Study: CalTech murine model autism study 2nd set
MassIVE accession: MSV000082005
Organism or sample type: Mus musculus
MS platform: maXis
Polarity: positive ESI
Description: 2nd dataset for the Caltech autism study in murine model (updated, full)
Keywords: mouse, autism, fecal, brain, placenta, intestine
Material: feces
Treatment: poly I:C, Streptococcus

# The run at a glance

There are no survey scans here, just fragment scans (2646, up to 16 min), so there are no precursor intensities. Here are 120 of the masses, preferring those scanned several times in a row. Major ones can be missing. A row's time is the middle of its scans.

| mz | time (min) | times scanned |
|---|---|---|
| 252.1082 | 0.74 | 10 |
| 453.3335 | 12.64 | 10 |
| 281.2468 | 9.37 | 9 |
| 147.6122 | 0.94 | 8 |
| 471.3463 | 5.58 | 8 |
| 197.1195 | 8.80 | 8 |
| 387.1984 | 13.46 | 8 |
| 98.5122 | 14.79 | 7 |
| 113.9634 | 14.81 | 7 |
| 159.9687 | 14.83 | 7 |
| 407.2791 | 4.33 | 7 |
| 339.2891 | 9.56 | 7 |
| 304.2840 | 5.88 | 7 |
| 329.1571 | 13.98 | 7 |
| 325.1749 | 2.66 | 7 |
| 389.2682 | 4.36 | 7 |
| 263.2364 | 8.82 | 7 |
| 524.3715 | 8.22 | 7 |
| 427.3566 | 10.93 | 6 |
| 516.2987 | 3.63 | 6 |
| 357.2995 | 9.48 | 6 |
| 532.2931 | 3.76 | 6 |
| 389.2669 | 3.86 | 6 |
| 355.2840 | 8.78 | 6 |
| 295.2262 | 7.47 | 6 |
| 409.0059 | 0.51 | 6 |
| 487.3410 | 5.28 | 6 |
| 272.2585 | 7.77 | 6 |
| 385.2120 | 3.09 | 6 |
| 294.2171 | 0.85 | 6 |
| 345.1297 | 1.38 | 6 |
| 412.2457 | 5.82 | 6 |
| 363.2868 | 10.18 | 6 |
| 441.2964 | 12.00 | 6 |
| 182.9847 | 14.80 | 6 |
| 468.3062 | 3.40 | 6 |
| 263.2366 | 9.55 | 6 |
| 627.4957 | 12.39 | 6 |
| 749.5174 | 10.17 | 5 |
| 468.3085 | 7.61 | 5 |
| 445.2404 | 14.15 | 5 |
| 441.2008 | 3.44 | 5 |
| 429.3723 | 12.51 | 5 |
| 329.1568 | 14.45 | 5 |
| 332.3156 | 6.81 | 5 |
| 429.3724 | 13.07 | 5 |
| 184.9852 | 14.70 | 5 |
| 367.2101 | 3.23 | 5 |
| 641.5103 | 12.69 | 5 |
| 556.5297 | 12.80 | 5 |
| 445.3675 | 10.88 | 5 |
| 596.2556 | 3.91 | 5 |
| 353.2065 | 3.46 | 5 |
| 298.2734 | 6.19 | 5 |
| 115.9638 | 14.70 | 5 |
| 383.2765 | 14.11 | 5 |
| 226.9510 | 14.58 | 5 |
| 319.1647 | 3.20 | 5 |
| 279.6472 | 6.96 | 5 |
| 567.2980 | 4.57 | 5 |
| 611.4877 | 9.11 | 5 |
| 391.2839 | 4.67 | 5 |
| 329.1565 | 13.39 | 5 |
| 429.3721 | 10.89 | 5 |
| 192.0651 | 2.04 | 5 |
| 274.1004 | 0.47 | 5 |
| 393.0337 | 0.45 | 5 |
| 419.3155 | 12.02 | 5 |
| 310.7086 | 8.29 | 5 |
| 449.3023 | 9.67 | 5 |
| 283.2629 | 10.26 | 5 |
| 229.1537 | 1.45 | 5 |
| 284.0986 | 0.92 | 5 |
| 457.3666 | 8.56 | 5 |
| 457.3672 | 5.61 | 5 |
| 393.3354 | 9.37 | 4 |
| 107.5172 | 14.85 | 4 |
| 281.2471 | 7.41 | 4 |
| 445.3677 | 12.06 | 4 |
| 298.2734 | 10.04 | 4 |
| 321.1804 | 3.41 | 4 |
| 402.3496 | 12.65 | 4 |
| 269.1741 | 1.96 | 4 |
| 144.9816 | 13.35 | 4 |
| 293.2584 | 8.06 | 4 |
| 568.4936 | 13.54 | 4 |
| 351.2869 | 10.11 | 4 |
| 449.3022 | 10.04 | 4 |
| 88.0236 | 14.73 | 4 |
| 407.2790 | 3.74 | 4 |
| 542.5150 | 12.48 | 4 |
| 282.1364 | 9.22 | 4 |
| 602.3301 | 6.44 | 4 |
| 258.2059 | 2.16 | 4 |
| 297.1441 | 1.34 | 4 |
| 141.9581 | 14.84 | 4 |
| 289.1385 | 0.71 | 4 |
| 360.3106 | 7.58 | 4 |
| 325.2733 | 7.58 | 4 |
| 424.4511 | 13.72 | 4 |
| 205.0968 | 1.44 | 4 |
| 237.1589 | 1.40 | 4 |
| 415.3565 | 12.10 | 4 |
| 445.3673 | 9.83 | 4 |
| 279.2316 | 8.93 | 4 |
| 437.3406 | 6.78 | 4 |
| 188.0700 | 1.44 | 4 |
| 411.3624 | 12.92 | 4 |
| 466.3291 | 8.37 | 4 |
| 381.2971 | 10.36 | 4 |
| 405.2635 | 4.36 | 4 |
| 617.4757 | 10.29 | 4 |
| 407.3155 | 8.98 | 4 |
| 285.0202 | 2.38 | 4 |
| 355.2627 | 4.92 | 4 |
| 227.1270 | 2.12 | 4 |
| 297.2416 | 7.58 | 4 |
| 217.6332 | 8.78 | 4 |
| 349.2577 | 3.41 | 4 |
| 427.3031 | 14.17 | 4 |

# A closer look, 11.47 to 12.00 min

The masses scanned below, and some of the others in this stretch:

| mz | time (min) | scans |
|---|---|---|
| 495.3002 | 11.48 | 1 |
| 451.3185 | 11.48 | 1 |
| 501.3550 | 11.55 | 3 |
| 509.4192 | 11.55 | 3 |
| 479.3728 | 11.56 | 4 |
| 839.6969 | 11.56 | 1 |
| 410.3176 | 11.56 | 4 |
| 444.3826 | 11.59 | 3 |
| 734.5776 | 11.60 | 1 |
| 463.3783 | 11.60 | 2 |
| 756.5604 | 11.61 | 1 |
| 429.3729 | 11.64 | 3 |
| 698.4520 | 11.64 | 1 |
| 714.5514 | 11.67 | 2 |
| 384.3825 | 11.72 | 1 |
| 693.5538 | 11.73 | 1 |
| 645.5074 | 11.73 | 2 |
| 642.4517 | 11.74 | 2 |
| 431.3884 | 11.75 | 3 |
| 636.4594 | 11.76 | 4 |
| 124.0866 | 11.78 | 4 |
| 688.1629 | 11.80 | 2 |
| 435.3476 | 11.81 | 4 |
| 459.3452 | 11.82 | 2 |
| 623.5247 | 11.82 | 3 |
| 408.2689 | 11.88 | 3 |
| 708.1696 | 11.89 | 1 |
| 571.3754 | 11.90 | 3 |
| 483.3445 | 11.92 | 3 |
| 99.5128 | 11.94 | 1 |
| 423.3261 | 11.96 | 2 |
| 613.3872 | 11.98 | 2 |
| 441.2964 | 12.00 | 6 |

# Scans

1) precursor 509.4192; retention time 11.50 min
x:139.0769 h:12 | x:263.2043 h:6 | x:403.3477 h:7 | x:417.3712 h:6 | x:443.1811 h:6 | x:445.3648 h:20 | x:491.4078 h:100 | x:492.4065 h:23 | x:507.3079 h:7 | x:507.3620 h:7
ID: Fragments: 491.4078 C31H55O4+, 417.3712 C28H49O2+. Tentative composition C31H57O5+.

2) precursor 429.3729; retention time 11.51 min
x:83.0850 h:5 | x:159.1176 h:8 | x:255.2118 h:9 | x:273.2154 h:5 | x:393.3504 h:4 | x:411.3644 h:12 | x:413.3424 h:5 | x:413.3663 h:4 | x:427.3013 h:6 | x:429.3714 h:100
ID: Ion formula C29H49O2+; adduct and structure open. A better scan would help confirm this.

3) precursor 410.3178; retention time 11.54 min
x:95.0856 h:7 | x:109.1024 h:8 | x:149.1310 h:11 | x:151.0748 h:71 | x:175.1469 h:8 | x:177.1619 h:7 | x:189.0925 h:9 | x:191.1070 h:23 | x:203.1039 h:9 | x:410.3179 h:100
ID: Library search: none. Formula candidates: C24H45NO2P+, score 0.10. Small ions: 95.0856 C7H11+.

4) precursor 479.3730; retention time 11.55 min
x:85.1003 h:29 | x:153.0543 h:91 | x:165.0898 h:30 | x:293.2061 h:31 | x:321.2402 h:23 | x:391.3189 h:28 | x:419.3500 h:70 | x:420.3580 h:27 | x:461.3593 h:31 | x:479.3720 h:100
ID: Assigned ions: 419.3500 C27H47O3+, 391.3189 C25H43O3+, 165.0898 C10H13O2+, 153.0543 C8H9O3+, 85.1003 C6H13+. Likely formula C29H50O5 ([M+H]+, ion C29H51O5+).

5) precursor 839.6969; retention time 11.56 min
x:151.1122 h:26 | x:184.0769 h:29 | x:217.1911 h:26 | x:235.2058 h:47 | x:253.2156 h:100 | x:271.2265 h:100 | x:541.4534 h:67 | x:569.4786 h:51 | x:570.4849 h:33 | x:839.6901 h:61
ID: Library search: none. No confident formula. Small ions: 151.1122 C10H15O+.

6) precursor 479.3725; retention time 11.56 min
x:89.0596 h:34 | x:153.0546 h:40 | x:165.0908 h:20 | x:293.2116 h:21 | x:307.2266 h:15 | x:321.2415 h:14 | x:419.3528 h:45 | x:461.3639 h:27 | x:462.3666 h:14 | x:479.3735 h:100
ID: Assigned product ions: 419.3528 C27H47O3+, 153.0546 C8H9O3+. Likely formula C29H50O5 ([M+H]+, ion C29H51O5+).

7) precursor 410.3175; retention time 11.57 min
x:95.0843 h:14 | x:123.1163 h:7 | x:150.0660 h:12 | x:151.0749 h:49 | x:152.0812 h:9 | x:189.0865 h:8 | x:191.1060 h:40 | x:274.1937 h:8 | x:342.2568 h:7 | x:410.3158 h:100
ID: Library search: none. Formula candidates: C24H45NO2P+, score 0.08. Small ions: 123.1163 C9H15+.

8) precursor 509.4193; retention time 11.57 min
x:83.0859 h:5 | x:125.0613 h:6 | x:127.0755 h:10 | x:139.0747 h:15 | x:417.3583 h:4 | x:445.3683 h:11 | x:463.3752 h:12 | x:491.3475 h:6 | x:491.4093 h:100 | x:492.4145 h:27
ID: Assigned ions: 491.4093 C31H55O4+, 139.0747 C8H11O2+. Likely formula C31H56O5 ([M+H]+, ion C31H57O5+).

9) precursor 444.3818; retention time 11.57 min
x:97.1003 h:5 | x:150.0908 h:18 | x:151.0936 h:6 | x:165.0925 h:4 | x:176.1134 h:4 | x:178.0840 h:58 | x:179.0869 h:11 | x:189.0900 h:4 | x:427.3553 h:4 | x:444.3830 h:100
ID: Tentative composition C29H50NO2+. A better scan would help confirm this.

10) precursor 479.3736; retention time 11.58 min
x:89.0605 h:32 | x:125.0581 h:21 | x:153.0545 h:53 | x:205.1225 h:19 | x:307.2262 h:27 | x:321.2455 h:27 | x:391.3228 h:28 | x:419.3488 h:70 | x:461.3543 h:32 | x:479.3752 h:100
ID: Ion formula C29H51O5+; adduct and structure open. A better scan would help confirm this.

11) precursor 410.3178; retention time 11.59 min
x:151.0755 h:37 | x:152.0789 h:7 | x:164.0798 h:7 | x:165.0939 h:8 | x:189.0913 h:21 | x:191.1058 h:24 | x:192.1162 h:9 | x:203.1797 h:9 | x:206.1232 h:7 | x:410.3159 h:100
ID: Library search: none. Formula candidates: C24H45NO2P+, score 0.20. Small ions: 151.0755 C9H11O2+.

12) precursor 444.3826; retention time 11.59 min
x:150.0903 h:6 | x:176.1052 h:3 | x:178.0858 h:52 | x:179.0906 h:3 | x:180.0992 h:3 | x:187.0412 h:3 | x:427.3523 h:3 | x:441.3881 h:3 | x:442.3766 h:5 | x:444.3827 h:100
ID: Fragment formulas: 178.0858 C10H12NO2+, 150.0903 C9H12NO+. Likely formula C29H49NO2 ([M+H]+, ion C29H50NO2+).
Candidates for C29H49NO2 [M+H]+, with the chance of each: Cc1c(C)c2c(c(C)c1N=O)CCC(C)(CCCC(C)CCCC(C)CCCC(C)C)O2 0.38 | none of these 0.62

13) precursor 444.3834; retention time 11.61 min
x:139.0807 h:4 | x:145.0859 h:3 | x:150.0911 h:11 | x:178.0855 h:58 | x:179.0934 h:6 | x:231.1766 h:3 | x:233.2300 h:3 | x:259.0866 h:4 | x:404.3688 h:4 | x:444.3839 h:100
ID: Peaks explained: 178.0855 C10H12NO2+, 150.0911 C9H12NO+. Likely formula C29H49NO2 ([M+H]+, ion C29H50NO2+).
Candidates for C29H49NO2 [M+H]+, with the chance of each: Cc1c(C)c2c(c(C)c1N=O)CCC(C)(CCCC(C)CCCC(C)CCCC(C)C)O2 0.37 | none of these 0.63

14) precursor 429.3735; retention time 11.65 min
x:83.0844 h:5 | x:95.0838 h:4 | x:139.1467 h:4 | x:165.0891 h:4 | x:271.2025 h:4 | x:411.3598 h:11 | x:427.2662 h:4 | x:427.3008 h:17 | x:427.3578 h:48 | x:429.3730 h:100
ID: Ion formula C29H49O2+; adduct and structure open. A better scan would help confirm this.

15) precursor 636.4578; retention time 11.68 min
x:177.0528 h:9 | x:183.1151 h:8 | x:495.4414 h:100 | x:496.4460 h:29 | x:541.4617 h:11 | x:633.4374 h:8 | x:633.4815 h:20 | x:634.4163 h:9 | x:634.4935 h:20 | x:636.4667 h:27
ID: Peaks explained: 495.4414 C31H59O4+, 183.1151 C7H20O3P+. Fragments are those of a phosphatidylethanolamine. Mass fits PE 28:0, C33H66NO8P, as [M+H]+.

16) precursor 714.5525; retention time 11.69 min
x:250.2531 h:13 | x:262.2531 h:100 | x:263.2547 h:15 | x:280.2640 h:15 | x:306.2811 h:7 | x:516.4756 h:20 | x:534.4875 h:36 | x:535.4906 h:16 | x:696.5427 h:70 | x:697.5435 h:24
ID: Fragments: 696.5427 C40H74NO8+, 534.4875 C34H64NO3+, 516.4756 C34H62NO2+, 280.2640 C18H34NO+, 262.2531 C18H32N+, 250.2531 C17H32N+. Tentatively the lipid HexCer 34:2;O3 (C40H75NO9, [M+H]+).

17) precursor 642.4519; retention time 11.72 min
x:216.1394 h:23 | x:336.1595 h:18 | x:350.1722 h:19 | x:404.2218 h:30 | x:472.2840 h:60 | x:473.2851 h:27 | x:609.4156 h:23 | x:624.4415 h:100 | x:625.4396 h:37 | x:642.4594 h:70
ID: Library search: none. No confident formula. Precursor loses H2O to 624.4415.

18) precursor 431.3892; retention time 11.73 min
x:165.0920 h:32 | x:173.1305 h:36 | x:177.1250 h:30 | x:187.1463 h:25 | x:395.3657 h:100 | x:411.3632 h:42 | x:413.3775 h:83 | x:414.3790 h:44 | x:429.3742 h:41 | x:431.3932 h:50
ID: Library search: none. No confident formula. Precursor loses H2O to 413.3775.

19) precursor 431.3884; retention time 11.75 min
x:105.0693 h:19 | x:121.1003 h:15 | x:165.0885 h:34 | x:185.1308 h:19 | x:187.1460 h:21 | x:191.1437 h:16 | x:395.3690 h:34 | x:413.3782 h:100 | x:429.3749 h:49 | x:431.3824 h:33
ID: Fragments: 413.3782 C29H49O+, 191.1437 C13H19O+, 121.1003 C9H13+, 105.0693 C8H9+. Tentative composition C29H51O2+.

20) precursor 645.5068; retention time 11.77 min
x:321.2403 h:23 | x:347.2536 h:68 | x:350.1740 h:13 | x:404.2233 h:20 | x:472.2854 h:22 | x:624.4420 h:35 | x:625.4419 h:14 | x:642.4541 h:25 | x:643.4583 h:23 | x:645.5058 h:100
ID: Tentative composition C38H70NaO6+.

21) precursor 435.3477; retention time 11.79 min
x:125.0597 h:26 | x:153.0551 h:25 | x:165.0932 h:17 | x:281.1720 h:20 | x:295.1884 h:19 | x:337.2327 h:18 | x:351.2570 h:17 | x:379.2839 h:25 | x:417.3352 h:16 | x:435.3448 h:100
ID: Ion formula C27H47O4+; adduct and structure open. A better scan would help confirm this.

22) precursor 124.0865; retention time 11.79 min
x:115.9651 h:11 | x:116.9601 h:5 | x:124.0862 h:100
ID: Ion formula C6H10N3+; adduct and structure open. A better scan would help confirm this.

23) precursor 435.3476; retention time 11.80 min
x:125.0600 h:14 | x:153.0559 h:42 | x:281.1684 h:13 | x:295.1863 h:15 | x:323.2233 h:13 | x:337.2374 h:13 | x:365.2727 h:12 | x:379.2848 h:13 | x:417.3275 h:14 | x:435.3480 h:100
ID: Ion formula C27H47O4+; adduct and structure open. A better scan would help confirm this.

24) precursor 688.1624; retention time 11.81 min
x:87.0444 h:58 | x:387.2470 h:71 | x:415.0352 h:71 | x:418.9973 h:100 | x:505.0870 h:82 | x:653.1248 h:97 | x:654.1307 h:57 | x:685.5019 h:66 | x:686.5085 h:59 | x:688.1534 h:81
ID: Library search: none. No confident formula. Precursor loses H2O + NH3 to 653.1248. Small ions: 87.0444 C4H7O2+.

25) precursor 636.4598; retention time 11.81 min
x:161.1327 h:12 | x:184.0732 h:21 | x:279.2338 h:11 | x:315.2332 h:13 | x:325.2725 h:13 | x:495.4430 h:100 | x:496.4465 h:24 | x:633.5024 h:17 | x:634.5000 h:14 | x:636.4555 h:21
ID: Fragments: 325.2725 C20H37O3+, 184.0732 C5H15NO4P+, 161.1327 C12H17+. Ion formula C33H67NO8P+; adduct and structure open.

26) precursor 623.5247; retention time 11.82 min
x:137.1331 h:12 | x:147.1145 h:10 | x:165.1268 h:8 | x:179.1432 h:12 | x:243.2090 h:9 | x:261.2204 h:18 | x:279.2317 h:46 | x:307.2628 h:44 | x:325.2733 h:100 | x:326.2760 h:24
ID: Tentative composition C38H71O6+. A better scan would help confirm this.
Candidates for C38H70O6 [M+H]+, with the chance of each: CCCCCCC(O)CC=CCCCCCCCC(=O)OCCOC(=O)CCCCCCCC=CCC(O)CCCCCC 0.27 | none of these 0.73

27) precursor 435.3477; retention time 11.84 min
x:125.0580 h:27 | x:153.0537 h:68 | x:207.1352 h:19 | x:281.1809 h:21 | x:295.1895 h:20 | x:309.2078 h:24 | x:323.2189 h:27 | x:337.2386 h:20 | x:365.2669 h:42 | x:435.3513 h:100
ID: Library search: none. No confident formula.

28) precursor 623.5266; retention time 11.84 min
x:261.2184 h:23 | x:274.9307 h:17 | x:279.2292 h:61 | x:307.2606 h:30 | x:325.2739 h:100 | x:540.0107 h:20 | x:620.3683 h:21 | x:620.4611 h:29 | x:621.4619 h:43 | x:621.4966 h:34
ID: Tentative composition C38H71O6+. A better scan would help confirm this.

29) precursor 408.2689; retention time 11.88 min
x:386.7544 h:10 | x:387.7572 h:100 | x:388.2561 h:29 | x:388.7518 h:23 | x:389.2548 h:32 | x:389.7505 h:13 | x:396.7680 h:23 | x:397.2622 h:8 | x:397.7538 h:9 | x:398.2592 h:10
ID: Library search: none. No confident formula.

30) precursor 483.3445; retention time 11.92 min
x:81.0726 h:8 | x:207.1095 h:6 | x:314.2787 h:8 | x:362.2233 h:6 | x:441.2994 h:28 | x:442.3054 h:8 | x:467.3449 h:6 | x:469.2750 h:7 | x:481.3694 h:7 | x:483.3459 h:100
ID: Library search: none. No confident formula.

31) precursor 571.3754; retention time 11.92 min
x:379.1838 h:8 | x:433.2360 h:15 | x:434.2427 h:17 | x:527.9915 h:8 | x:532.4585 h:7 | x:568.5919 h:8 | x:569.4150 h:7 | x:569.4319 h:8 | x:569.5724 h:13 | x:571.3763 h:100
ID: Tentative composition C36H52NaO4+.

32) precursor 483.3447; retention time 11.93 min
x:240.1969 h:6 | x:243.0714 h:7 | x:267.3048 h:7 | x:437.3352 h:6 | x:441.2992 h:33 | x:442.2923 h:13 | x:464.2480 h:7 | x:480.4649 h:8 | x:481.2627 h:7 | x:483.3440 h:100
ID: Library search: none. No confident formula. Precursor loses C3H6 to 441.2992.

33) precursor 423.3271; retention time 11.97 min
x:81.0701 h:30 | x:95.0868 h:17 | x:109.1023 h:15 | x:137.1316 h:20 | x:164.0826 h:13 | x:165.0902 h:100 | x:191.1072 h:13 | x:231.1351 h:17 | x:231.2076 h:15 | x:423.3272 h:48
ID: Ion formula C29H43O2+; adduct and structure open. A better scan would help confirm this.

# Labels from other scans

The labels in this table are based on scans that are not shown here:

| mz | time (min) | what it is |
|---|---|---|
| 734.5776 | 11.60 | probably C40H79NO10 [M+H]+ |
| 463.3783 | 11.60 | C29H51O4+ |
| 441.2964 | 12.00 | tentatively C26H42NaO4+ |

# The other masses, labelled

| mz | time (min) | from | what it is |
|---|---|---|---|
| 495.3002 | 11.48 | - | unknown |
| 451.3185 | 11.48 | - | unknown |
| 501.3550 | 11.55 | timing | probably [M+Na]+ of the molecule that gives 479.3728 (C29H50O5) |
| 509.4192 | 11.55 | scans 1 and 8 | probably C31H56O5 [M+H]+ |
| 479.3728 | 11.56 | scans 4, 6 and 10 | probably C29H50O5 [M+H]+ |
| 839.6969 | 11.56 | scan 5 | unknown |
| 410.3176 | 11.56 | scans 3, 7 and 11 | unknown |
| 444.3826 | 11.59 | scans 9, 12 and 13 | probably C29H49NO2 [M+H]+ |
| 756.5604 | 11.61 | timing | probably [M+Na]+ of the molecule that gives 734.5776 (C40H79NO10) |
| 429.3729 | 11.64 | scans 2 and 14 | probably C29H49O2+ |
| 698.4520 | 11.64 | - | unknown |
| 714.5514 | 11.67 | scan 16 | tentatively HexCer 34:2;O3, C40H75NO9 [M+H]+ |
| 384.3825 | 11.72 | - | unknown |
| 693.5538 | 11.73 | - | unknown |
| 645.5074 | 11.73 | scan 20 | tentatively C38H70NaO6+ |
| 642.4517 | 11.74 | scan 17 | unknown |
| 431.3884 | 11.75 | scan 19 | tentatively C29H51O2+ |
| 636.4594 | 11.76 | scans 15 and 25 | PE 28:0, C33H66NO8P [M+H]+ |
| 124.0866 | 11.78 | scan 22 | probably C6H10N3+ |
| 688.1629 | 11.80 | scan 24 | unknown |
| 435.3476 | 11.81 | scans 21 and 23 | probably C27H47O4+ |
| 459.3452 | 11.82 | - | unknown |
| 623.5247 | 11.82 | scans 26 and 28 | tentatively C38H71O6+ |
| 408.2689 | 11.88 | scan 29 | unknown |
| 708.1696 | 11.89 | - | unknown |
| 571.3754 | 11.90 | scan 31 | tentatively C36H52NaO4+ |
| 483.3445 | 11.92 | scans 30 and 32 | unknown |
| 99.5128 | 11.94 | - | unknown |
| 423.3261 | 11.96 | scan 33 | probably C29H43O2+ |
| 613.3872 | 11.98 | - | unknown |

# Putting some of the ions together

- At 11.56 min, 2 masses probably come from one molecule, C29H50O5: 479.3728 [M+H]+ and 501.3550 [M+Na]+.
- At 11.60 min, 2 masses probably come from one molecule, C40H79NO10: 734.5776 [M+H]+ and 756.5604 [M+Na]+.